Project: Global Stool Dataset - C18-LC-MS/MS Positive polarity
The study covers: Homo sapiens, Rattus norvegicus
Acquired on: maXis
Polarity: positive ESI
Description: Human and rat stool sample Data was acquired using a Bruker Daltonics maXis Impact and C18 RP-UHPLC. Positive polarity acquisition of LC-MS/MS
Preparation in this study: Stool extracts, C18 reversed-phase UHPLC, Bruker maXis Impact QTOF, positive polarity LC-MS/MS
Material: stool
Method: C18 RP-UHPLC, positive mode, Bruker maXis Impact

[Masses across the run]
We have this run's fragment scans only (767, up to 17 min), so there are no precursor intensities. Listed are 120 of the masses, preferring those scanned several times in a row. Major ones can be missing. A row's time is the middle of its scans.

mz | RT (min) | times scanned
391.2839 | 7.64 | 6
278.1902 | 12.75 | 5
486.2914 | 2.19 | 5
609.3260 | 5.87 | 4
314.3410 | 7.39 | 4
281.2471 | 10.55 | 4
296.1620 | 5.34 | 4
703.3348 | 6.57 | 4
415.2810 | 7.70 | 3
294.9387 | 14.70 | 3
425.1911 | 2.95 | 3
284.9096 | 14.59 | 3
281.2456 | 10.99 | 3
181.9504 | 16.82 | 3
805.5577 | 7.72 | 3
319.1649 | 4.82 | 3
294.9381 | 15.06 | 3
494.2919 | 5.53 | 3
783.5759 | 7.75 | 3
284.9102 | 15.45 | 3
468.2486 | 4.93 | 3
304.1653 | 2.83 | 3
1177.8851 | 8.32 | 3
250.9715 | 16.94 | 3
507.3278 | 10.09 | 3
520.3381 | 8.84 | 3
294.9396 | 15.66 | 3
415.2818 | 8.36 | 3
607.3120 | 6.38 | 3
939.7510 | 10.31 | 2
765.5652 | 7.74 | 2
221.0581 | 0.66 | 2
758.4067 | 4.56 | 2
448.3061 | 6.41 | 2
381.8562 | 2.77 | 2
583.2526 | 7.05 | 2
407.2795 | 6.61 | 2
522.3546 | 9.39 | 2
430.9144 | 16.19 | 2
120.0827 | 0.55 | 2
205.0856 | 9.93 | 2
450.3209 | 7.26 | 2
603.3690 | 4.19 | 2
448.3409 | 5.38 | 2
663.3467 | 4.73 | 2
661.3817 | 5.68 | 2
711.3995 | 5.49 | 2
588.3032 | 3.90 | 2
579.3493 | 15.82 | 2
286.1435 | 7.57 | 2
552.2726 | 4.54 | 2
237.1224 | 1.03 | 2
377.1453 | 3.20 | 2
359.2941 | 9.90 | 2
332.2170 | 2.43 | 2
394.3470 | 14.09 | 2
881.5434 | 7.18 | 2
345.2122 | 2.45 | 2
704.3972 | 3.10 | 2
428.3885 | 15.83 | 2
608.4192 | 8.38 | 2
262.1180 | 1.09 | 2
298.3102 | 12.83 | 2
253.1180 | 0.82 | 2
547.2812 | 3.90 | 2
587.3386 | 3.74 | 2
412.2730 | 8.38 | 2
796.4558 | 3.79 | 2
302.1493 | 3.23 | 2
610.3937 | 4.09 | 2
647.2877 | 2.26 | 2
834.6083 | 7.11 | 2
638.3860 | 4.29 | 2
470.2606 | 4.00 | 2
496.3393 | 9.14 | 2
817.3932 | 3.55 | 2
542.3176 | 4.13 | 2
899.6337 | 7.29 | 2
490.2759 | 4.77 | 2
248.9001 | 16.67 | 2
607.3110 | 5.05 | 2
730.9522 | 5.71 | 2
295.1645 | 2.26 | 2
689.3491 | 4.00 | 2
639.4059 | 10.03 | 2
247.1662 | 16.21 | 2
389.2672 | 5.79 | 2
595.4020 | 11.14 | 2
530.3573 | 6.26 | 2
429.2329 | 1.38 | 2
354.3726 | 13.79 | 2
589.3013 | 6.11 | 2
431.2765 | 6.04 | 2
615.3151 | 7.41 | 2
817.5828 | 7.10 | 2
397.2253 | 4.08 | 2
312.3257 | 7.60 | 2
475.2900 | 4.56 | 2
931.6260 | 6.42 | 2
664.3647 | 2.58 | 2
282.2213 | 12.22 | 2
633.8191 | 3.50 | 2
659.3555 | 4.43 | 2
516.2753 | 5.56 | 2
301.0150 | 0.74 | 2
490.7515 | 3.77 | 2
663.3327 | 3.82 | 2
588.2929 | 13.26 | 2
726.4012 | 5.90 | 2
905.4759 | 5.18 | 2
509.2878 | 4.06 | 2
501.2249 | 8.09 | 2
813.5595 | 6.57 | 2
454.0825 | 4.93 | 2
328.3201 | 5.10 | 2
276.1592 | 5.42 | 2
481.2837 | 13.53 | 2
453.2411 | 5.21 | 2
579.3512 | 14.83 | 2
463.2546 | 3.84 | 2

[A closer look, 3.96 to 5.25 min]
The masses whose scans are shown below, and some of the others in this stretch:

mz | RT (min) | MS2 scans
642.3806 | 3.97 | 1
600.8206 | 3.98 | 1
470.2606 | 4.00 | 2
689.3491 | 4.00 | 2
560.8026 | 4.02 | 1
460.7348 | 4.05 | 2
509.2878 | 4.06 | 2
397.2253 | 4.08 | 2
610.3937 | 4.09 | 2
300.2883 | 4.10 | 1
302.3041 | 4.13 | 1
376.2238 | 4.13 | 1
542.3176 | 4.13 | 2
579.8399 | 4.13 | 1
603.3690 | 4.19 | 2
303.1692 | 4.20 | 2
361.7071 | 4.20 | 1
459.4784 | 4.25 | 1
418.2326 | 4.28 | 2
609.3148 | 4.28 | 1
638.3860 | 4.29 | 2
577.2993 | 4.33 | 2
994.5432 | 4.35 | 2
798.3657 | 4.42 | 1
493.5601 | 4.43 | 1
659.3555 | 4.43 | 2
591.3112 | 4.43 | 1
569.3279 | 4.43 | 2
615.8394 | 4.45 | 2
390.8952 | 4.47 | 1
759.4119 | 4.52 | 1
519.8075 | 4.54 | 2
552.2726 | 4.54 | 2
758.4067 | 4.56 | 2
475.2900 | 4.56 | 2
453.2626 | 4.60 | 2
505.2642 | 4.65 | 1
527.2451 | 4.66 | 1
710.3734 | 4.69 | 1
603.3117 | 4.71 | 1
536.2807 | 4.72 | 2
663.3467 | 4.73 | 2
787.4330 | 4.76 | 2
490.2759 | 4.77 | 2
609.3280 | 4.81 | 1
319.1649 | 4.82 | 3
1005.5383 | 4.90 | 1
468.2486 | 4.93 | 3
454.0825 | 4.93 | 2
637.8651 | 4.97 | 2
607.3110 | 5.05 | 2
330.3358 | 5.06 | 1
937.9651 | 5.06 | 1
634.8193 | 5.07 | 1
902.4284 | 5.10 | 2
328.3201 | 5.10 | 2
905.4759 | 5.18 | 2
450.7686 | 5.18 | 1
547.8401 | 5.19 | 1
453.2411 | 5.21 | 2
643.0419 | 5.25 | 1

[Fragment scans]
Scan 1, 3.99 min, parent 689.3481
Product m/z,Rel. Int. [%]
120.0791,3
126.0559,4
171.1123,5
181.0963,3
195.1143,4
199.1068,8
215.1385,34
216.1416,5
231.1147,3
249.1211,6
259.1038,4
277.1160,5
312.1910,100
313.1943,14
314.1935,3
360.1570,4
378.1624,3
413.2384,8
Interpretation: Ion C33H49N6O10+, likely [M+H]+ of C33H48N6O10; structure open.
Peak assignments:
171.1123 C8H15N2O2+
199.1068 C9H15N2O3+
215.1385 C10H19N2O3+
259.1038 C9H15N4O5+
312.1910 C15H26N3O4+
Chance of each structure for C33H48N6O10 [M+H]+:
CC(C)C(NC(=O)C1CCCN1C(=O)C1CCCN1C(=O)C(NC(=O)C(Cc1ccccc1)NC(=O)C(N)CCC(=O)O)C(C)O)C(=O)O (in silico) (0.21)
other (0.79)

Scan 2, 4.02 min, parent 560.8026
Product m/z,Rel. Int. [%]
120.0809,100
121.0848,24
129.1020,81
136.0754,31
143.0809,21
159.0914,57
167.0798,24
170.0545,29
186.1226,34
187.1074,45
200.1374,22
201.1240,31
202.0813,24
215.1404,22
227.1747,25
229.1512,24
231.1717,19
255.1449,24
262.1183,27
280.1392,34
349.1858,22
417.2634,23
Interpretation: By mass alone: 170.0545 C6H8N3O3+, 143.0809 C6H11N2O2+, 120.0809 C8H10N+. Commonly read as 120.0809 (phenylalanine immonium), though other structures fit. Formula: undetermined. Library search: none.

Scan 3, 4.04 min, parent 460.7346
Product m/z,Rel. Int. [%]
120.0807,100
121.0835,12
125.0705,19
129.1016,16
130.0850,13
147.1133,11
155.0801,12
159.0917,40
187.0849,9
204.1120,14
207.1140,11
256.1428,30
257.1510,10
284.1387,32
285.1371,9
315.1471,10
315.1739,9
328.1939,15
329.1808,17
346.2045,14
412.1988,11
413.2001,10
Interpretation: By mass alone: 120.0807 C8H10N+. Commonly read as 120.0807 (phenylalanine immonium), though other structures fit. Formula: undetermined. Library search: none.

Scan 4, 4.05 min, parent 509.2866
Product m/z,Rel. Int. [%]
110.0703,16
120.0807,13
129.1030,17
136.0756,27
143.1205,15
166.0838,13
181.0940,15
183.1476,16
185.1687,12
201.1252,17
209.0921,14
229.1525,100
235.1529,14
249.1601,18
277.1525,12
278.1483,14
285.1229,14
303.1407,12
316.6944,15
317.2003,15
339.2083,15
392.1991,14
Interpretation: By mass alone: 120.0807 C8H10N+, 110.0703 C5H8N3+. Commonly read as 110.0703 (histidine immonium), though other structures fit. Formula: undetermined. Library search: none.

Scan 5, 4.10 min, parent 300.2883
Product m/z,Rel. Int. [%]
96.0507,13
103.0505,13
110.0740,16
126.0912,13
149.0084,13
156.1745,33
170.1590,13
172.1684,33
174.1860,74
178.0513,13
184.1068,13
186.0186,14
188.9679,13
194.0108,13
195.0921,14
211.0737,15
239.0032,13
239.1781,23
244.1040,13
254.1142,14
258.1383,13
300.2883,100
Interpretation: Ion formula probably C18H38NO2+. Much of the strong signal is not assigned to this ion.

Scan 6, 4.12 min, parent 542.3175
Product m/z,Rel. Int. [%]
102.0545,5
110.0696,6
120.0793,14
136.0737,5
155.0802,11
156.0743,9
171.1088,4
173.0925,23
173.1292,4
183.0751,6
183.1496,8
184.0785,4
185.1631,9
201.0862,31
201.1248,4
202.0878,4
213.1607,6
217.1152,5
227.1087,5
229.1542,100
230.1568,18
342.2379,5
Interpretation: Ion C25H44N5O8+, likely [M+H]+ of C25H43N5O8; structure open. Class: Polypeptides.
Peak assignments:
102.0545 C4H8NO2+
155.0802 C7H11N2O2+
173.0925 C7H13N2O3+
183.0751 C8H11N2O3+
183.1496 C10H19N2O+
201.0862 C8H13N2O4+
229.1542 C11H21N2O3+
342.2379 C17H32N3O4+

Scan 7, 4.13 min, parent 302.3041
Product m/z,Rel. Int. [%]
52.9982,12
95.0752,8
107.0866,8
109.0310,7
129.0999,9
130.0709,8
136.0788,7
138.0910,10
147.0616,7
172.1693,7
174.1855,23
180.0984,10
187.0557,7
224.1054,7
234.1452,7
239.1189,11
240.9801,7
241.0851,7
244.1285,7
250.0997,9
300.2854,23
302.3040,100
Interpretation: Ion formula probably C18H40NO2+.

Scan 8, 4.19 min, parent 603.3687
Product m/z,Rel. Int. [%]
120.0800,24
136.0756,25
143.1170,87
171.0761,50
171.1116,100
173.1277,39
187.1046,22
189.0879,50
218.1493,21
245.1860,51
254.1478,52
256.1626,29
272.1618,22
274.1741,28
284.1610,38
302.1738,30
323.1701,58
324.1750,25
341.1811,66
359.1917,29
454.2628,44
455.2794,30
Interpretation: Ion C27H51N6O9+, likely [M+H]+ of C27H50N6O9; structure open. Class: Carboxylic acids and derivatives.
Peak assignments:
120.0800 C8H10N+
136.0756 C8H10NO+
143.1170 C7H15N2O+
171.0761 C7H11N2O3+
171.1116 C8H15N2O2+
173.1277 C8H17N2O2+
189.0879 C8H9N6+
218.1493 C9H20N3O3+
245.1860 C12H25N2O3+
256.1626 C10H20N6O2+•
302.1738 C18H24NO3+
359.1917 C15H27N4O6+
454.2628 C21H36N5O6+
455.2794 C17H39N6O8+

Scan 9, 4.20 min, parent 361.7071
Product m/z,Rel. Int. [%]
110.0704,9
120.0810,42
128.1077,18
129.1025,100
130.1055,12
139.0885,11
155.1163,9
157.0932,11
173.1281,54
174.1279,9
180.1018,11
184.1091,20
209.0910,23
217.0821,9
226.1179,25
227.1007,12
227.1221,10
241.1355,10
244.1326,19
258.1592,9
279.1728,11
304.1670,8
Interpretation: By mass alone: 129.1025 C6H13N2O+, 120.0810 C8H10N+, 110.0704 C5H8N3+. Commonly read as 120.0810 (phenylalanine immonium), though other structures fit. Formula: undetermined. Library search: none.

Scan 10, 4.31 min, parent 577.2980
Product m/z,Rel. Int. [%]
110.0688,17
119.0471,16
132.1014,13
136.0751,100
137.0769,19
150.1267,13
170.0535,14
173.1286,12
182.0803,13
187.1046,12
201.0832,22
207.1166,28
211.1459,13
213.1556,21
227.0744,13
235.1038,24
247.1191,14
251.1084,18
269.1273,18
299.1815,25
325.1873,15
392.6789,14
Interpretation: By mass alone: 150.1267 C10H16N+. Formula: undetermined. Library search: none.

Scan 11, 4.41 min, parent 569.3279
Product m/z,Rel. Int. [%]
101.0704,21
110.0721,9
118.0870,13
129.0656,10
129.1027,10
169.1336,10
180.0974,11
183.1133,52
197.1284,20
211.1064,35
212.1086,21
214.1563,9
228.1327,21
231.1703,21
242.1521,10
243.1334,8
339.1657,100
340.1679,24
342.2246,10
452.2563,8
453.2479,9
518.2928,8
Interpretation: Ion C26H45N6O8+, likely [M+H]+ of C26H44N6O8; structure open.
Peak assignments:
101.0704 C4H9N2O+
118.0870 C5H12NO2+
129.0656 C5H9N2O2+
129.1027 C6H13N2O+
169.1336 C9H17N2O+
180.0974 C5H14N3O4+
183.1133 C9H15N2O2+
197.1284 C10H17N2O2+
211.1064 C10H15N2O3+
228.1327 C10H18N3O3+
231.1703 C11H23N2O3+
242.1521 C16H20NO+
339.1657 C15H23N4O5+
Chance of each structure for C26H44N6O8 [M+H]+:
CCC(C)C(NC(=O)C(CCC(N)=O)NC(=O)C(NC(=O)C1CCC(=O)N1)C(C)C)C(=O)NC(C(=O)O)C(C)C (in silico) (0.08)
CC(C)CC(NC(=O)C(CCC(N)=O)NC(=O)C(NC(=O)C1CCC(=O)N1)C(C)C)C(=O)NC(C(=O)O)C(C)C (in silico) (0.04)
other (0.88)

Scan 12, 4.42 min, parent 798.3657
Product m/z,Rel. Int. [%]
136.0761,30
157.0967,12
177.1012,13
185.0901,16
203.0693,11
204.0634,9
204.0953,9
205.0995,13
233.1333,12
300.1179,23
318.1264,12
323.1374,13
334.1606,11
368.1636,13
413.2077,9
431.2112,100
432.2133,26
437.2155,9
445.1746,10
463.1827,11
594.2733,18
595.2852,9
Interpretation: By mass alone: 136.0761 C8H10NO+. Commonly read as 136.0761 (tyrosine immonium), though other structures fit. Formula: undetermined. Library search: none.

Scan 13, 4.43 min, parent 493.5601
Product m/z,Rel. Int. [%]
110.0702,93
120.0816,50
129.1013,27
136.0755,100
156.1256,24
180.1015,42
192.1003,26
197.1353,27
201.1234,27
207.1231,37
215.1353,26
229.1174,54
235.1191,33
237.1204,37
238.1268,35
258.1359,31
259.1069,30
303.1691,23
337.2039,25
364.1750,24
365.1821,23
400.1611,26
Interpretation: By mass alone: 110.0702 C5H8N3+. Commonly read as 110.0702 (histidine immonium), though other structures fit. Formula: undetermined. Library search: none.

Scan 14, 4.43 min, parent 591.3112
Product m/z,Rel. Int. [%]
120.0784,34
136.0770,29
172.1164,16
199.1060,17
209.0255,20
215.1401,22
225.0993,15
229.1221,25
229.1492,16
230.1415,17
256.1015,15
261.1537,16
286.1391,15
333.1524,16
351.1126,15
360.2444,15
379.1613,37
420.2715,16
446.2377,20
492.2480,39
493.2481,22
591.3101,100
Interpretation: Ion C26H44N6NaO8+, likely [M+Na]+ of C26H44N6O8; structure open. This ion alone may not settle the call.
Peak assignments:
120.0784 C6H11NNa+
215.1401 C13H20NaO+
225.0993 C12H14N2NaO+
229.1221 C15H17O2+
230.1415 C14H18N2O+•
351.1126 C12H18N5NaO6+•
379.1613 C17H23N4O6+
493.2481 C23H38N2NaO8+ (loss of C3H6N4)
591.3101 C26H44N6NaO8+ (precursor)

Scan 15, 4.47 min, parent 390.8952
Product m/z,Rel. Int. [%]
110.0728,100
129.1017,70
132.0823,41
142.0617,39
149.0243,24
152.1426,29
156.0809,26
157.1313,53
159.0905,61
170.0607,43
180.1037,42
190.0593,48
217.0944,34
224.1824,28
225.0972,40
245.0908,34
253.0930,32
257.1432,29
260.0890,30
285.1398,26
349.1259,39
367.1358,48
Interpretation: By mass alone: 159.0905 C10H11N2+, 156.0809 C11H10N+, 152.1426 C10H18N+. Commonly read as 159.0905 (tryptophan immonium), though other structures fit. Formula: undetermined. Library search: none.

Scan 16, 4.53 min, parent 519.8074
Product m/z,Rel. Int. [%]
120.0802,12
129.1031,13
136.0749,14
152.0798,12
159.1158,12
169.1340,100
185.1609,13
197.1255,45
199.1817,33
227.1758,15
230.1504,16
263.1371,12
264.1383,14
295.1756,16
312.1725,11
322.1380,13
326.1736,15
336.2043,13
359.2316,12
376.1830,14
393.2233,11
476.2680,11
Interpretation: By mass alone: 169.1340 C9H17N2O+, 159.1158 C12H15+, 120.0802 C8H10N+. Formula: undetermined. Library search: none.

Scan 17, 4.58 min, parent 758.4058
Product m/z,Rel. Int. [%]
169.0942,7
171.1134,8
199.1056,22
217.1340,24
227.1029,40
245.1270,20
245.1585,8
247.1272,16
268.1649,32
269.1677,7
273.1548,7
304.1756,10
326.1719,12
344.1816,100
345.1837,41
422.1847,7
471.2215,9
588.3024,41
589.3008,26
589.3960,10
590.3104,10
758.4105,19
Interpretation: Ion C37H56N7O10+, likely [M+H]+ of C37H55N7O10; structure open. Class: Carboxylic acids and derivatives.
Peak assignments:
171.1134 C8H15N2O2+
199.1056 C7H13N5O2+•
217.1340 C13H17N2O+
245.1270 C14H17N2O2+
247.1272 C10H19N2O5+
268.1649 C13H22N3O3+
273.1548 C11H21N4O4+
422.1847 C15H28N5O9+
589.3008 C32H45O10+
589.3960 C32H53N4O6+
758.4105 C37H56N7O10+ (precursor)
Chance of each structure for C37H55N7O10 [M+H]+:
CC(NC(=O)C(N)C(C)C)C(=O)N1CCCC1C(=O)NC(Cc1ccccc1)C(=O)N1CCCC1C(=O)NC(CCC(=O)O)C(=O)NC(C(=O)O)C(C)C (in silico) (0.22)
other (0.78)

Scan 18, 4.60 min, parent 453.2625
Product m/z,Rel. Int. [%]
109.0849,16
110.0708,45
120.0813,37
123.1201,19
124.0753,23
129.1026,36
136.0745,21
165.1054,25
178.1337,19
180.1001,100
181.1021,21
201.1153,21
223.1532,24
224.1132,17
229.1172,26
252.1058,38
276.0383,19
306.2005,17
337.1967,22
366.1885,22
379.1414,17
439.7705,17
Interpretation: By mass alone: 129.1026 C6H13N2O+, 120.0813 C8H10N+. Commonly read as 120.0813 (phenylalanine immonium), though other structures fit. Formula: undetermined. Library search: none.

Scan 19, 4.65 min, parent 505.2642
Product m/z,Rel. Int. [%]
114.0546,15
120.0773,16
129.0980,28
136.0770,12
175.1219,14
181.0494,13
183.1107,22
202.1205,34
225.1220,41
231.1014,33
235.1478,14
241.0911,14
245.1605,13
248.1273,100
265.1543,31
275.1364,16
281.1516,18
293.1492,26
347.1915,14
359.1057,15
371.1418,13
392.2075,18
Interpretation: Ion C25H37N4O7+, likely [M+H]+ of C25H36N4O7; structure open. This scan alone may not settle the call.
Peak assignments:
114.0546 C5H8NO2+
120.0773 C3H10N3O2+
175.1219 C11H15N2+
225.1220 C11H17N2O3+
231.1014 C14H15O3+
235.1478 C18H19+
241.0911 C9H13N4O4+
245.1605 C10H21N4O3+
248.1273 C14H18NO3+
265.1543 C14H21N2O3+
275.1364 C15H19N2O3+
281.1516 C19H21O2+
293.1492 C15H21N2O4+
347.1915 C14H27N4O6+
392.2075 C21H30NO6+

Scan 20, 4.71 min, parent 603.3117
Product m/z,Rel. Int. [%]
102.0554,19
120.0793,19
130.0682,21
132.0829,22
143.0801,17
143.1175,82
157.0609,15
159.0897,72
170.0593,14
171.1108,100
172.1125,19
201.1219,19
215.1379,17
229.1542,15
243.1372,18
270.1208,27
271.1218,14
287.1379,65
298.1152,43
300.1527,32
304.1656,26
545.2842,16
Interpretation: Ion C29H43N6O8+, likely [M+H]+ of C29H42N6O8; structure open. Class: Polypeptides.
Peak assignments:
102.0554 C4H8NO2+
143.1175 C7H15N2O+
157.0609 C6H9N2O3+
170.0593 C11H8NO+
201.1219 C9H17N2O3+
215.1379 C10H19N2O3+
229.1542 C11H21N2O3+
243.1372 C16H19O2+
271.1218 C19H15N2+
287.1379 C16H19N2O3+
304.1656 C16H22N3O3+

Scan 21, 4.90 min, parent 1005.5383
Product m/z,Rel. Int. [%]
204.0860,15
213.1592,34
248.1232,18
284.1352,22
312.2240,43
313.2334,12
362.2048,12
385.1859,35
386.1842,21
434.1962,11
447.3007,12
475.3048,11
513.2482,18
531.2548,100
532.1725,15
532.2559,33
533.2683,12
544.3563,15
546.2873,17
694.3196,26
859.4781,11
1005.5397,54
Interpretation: Ion formula probably C50H73N10O12+.
Peak assignments:
213.1592 C11H21N2O2+
313.2334 C14H29N6O2+
1005.5397 C50H73N10O12+ (precursor)

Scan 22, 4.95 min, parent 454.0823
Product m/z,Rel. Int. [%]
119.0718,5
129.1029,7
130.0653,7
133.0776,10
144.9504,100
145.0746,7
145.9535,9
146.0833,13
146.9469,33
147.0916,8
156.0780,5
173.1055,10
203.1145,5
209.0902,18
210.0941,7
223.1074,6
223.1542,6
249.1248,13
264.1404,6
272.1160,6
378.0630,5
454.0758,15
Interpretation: Tentatively O=C(O)COCCNc1ccc(N2CC(CNC(=O)c3ccc(Cl)s3)OC2=O)cc1 or a related isomer (C19H20ClN3O6S, [M+H]+).
Peak assignments:
129.1029 C6H13N2O+
130.0653 C9H8N+
133.0776 C7H14Cl+
144.9504 C5H2ClOS+
145.0746 C9H9N2+
146.0833 C9H10N2+•
146.9469 C4ClO4+
147.0916 C9H11N2+
209.0902 C10H13N2O3+
Chance of each structure for C19H20ClN3O6S [M+H]+:
O=C(O)COCCNc1ccc(N2CC(CNC(=O)c3ccc(Cl)s3)OC2=O)cc1 (0.38)
O=C(NCC1CN(c2ccc(N(CCO)C(=O)CO)cc2)C(=O)O1)c1ccc(Cl)s1 (0.18)
other (0.44)

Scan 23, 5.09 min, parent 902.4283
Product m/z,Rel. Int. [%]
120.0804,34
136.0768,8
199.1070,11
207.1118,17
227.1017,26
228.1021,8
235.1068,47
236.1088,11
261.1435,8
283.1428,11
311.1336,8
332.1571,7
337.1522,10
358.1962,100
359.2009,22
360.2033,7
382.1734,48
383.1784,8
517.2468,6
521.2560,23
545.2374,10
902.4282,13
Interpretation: Tentatively CC(C)CC(NC(=O)C(CCC(=O)O)NC(=O)C1CCCN1C(=O)C(Cc1ccc(O)cc1)NC(=O)C(Cc1ccccc1)NC(=O)C(Cc1ccc(O)cc1)NC(=O)C(C)N)C(=O)O or a related isomer (C46H59N7O12, [M+H]+). Class: Polypeptides.
Peak assignments:
120.0804 C8H10N+
199.1070 C9H15N2O3+
207.1118 C11H15N2O2+
227.1017 C10H15N2O4+
235.1068 C12H15N2O3+
283.1428 C17H19N2O2+
902.4282 C46H60N7O12+ (precursor)
Chance of each structure for C46H59N7O12 [M+H]+:
CC(C)CC(NC(=O)C(CCC(=O)O)NC(=O)C1CCCN1C(=O)C(Cc1ccc(O)cc1)NC(=O)C(Cc1ccccc1)NC(=O)C(Cc1ccc(O)cc1)NC(=O)C(C)N)C(=O)O (0.40)
other (0.60)

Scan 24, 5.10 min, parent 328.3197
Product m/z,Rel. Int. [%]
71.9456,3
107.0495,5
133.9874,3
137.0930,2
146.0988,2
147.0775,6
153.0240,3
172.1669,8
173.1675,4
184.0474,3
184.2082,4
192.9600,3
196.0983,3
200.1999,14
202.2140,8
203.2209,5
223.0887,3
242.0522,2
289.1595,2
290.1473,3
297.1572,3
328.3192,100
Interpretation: Ion formula probably C20H42NO2+.

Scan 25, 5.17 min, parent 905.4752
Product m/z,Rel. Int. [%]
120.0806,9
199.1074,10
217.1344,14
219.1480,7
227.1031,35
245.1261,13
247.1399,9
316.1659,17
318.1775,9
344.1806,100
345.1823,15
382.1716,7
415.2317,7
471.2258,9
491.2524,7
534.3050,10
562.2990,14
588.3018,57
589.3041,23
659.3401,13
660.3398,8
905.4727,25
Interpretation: Tentatively CC(NC(=O)C(NC(=O)C(N)Cc1ccccc1)C(C)C)C(=O)N1CCCC1C(=O)NC(Cc1ccccc1)C(=O)N1CCCC1C(=O)NC(CCC(=O)O)C(=O)NC(C(=O)O)C(C)C or a related isomer (C46H64N8O11, [M+H]+). Class: Carboxylic acids and derivatives.
Peak assignments:
120.0806 C8H10N+
199.1074 C9H15N2O3+
219.1480 C13H19N2O+
905.4727 C46H65N8O11+ (precursor)

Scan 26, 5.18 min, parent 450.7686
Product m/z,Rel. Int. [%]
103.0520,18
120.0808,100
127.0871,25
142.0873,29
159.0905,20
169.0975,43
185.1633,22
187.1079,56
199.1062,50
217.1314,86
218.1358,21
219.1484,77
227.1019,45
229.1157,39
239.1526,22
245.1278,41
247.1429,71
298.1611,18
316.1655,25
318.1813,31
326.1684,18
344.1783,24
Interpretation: By mass alone: 159.0905 C10H11N2+, 127.0871 C6H11N2O+, 120.0808 C8H10N+. Commonly read as 159.0905 (tryptophan immonium), 120.0808 (phenylalanine immonium), though other structures fit. Formula: undetermined. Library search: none.

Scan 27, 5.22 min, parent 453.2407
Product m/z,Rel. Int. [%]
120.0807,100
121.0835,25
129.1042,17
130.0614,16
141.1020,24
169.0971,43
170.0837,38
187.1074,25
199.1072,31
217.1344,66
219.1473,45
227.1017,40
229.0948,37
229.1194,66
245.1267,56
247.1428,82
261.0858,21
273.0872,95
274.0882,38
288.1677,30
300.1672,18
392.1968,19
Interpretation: By mass alone: 120.0807 C8H10N+. Commonly read as 120.0807 (phenylalanine immonium), though other structures fit. Formula: undetermined. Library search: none.

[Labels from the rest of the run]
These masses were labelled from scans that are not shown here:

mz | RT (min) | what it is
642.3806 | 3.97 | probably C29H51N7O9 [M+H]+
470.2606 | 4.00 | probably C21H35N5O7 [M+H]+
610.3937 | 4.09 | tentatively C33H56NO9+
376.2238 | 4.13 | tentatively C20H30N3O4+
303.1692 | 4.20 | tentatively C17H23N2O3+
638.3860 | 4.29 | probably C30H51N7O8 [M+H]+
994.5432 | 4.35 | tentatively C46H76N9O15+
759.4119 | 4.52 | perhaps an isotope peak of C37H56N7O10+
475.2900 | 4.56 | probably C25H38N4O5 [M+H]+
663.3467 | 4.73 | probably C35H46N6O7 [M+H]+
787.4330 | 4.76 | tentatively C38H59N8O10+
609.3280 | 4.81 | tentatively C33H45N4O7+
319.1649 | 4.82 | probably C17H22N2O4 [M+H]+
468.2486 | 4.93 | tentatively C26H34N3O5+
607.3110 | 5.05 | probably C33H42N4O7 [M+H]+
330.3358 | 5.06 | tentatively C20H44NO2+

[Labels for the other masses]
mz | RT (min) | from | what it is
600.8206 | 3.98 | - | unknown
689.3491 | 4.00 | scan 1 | probably C33H48N6O10 [M+H]+
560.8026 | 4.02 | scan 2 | unknown
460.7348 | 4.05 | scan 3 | unknown
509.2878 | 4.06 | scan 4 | unknown
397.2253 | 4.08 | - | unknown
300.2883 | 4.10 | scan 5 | tentatively C18H38NO2+ (the spectrum may be mixed)
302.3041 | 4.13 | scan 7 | tentatively C18H40NO2+
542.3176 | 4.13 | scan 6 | probably C25H43N5O8 [M+H]+
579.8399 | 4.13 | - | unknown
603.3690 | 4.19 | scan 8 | probably C27H50N6O9 [M+H]+
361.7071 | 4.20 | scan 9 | unknown
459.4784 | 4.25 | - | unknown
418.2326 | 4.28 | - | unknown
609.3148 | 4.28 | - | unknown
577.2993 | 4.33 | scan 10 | unknown
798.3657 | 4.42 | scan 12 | unknown
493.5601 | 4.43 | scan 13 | unknown
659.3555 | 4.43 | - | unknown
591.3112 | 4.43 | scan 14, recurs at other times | probably C26H44N6O8 [M+Na]+ (perhaps background, or a peak's tail)
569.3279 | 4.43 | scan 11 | probably C26H44N6O8 [M+H]+
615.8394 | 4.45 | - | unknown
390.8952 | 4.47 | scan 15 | unknown
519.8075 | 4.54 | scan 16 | unknown
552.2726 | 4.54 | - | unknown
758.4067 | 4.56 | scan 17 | probably C37H55N7O10 [M+H]+
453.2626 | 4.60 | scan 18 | unknown
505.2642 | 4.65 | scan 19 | probably C25H36N4O7 [M+H]+
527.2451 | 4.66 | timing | probably [M+Na]+ of the molecule that gives 505.2642 (C25H36N4O7)
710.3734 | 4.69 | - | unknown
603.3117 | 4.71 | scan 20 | probably C29H42N6O8 [M+H]+
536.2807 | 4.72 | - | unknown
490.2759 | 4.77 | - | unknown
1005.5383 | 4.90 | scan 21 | tentatively C50H73N10O12+
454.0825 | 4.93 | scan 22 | tentatively O=C(O)COCCNc1ccc(N2CC(CNC(=O)c3ccc(Cl)s3)OC2=O)cc1 or an isomer, C19H20ClN3O6S [M+H]+
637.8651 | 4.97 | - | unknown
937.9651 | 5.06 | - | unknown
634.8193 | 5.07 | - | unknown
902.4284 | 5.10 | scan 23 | tentatively CC(C)CC(NC(=O)C(CCC(=O)O)NC(=O)C1CCCN1C(=O)C(Cc1ccc(O)cc1)NC(=O)C(Cc1ccccc1)NC(=O)C(Cc1ccc(O)cc1)NC(=O)C(C)N)C(=O)O or an isomer, C46H59N7O12 [M+H]+
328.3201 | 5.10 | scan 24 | tentatively C20H42NO2+
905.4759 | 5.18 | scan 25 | tentatively CC(NC(=O)C(NC(=O)C(N)Cc1ccccc1)C(C)C)C(=O)N1CCCC1C(=O)NC(Cc1ccccc1)C(=O)N1CCCC1C(=O)NC(CCC(=O)O)C(=O)NC(C(=O)O)C(C)C or an isomer, C46H64N8O11 [M+H]+
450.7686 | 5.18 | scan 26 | unknown
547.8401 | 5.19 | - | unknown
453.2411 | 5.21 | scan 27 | unknown
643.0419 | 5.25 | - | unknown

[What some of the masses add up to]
- At 4.65 min, 2 masses probably come from one molecule, C25H36N4O7: 505.2642 [M+H]+ and 527.2451 [M+Na]+.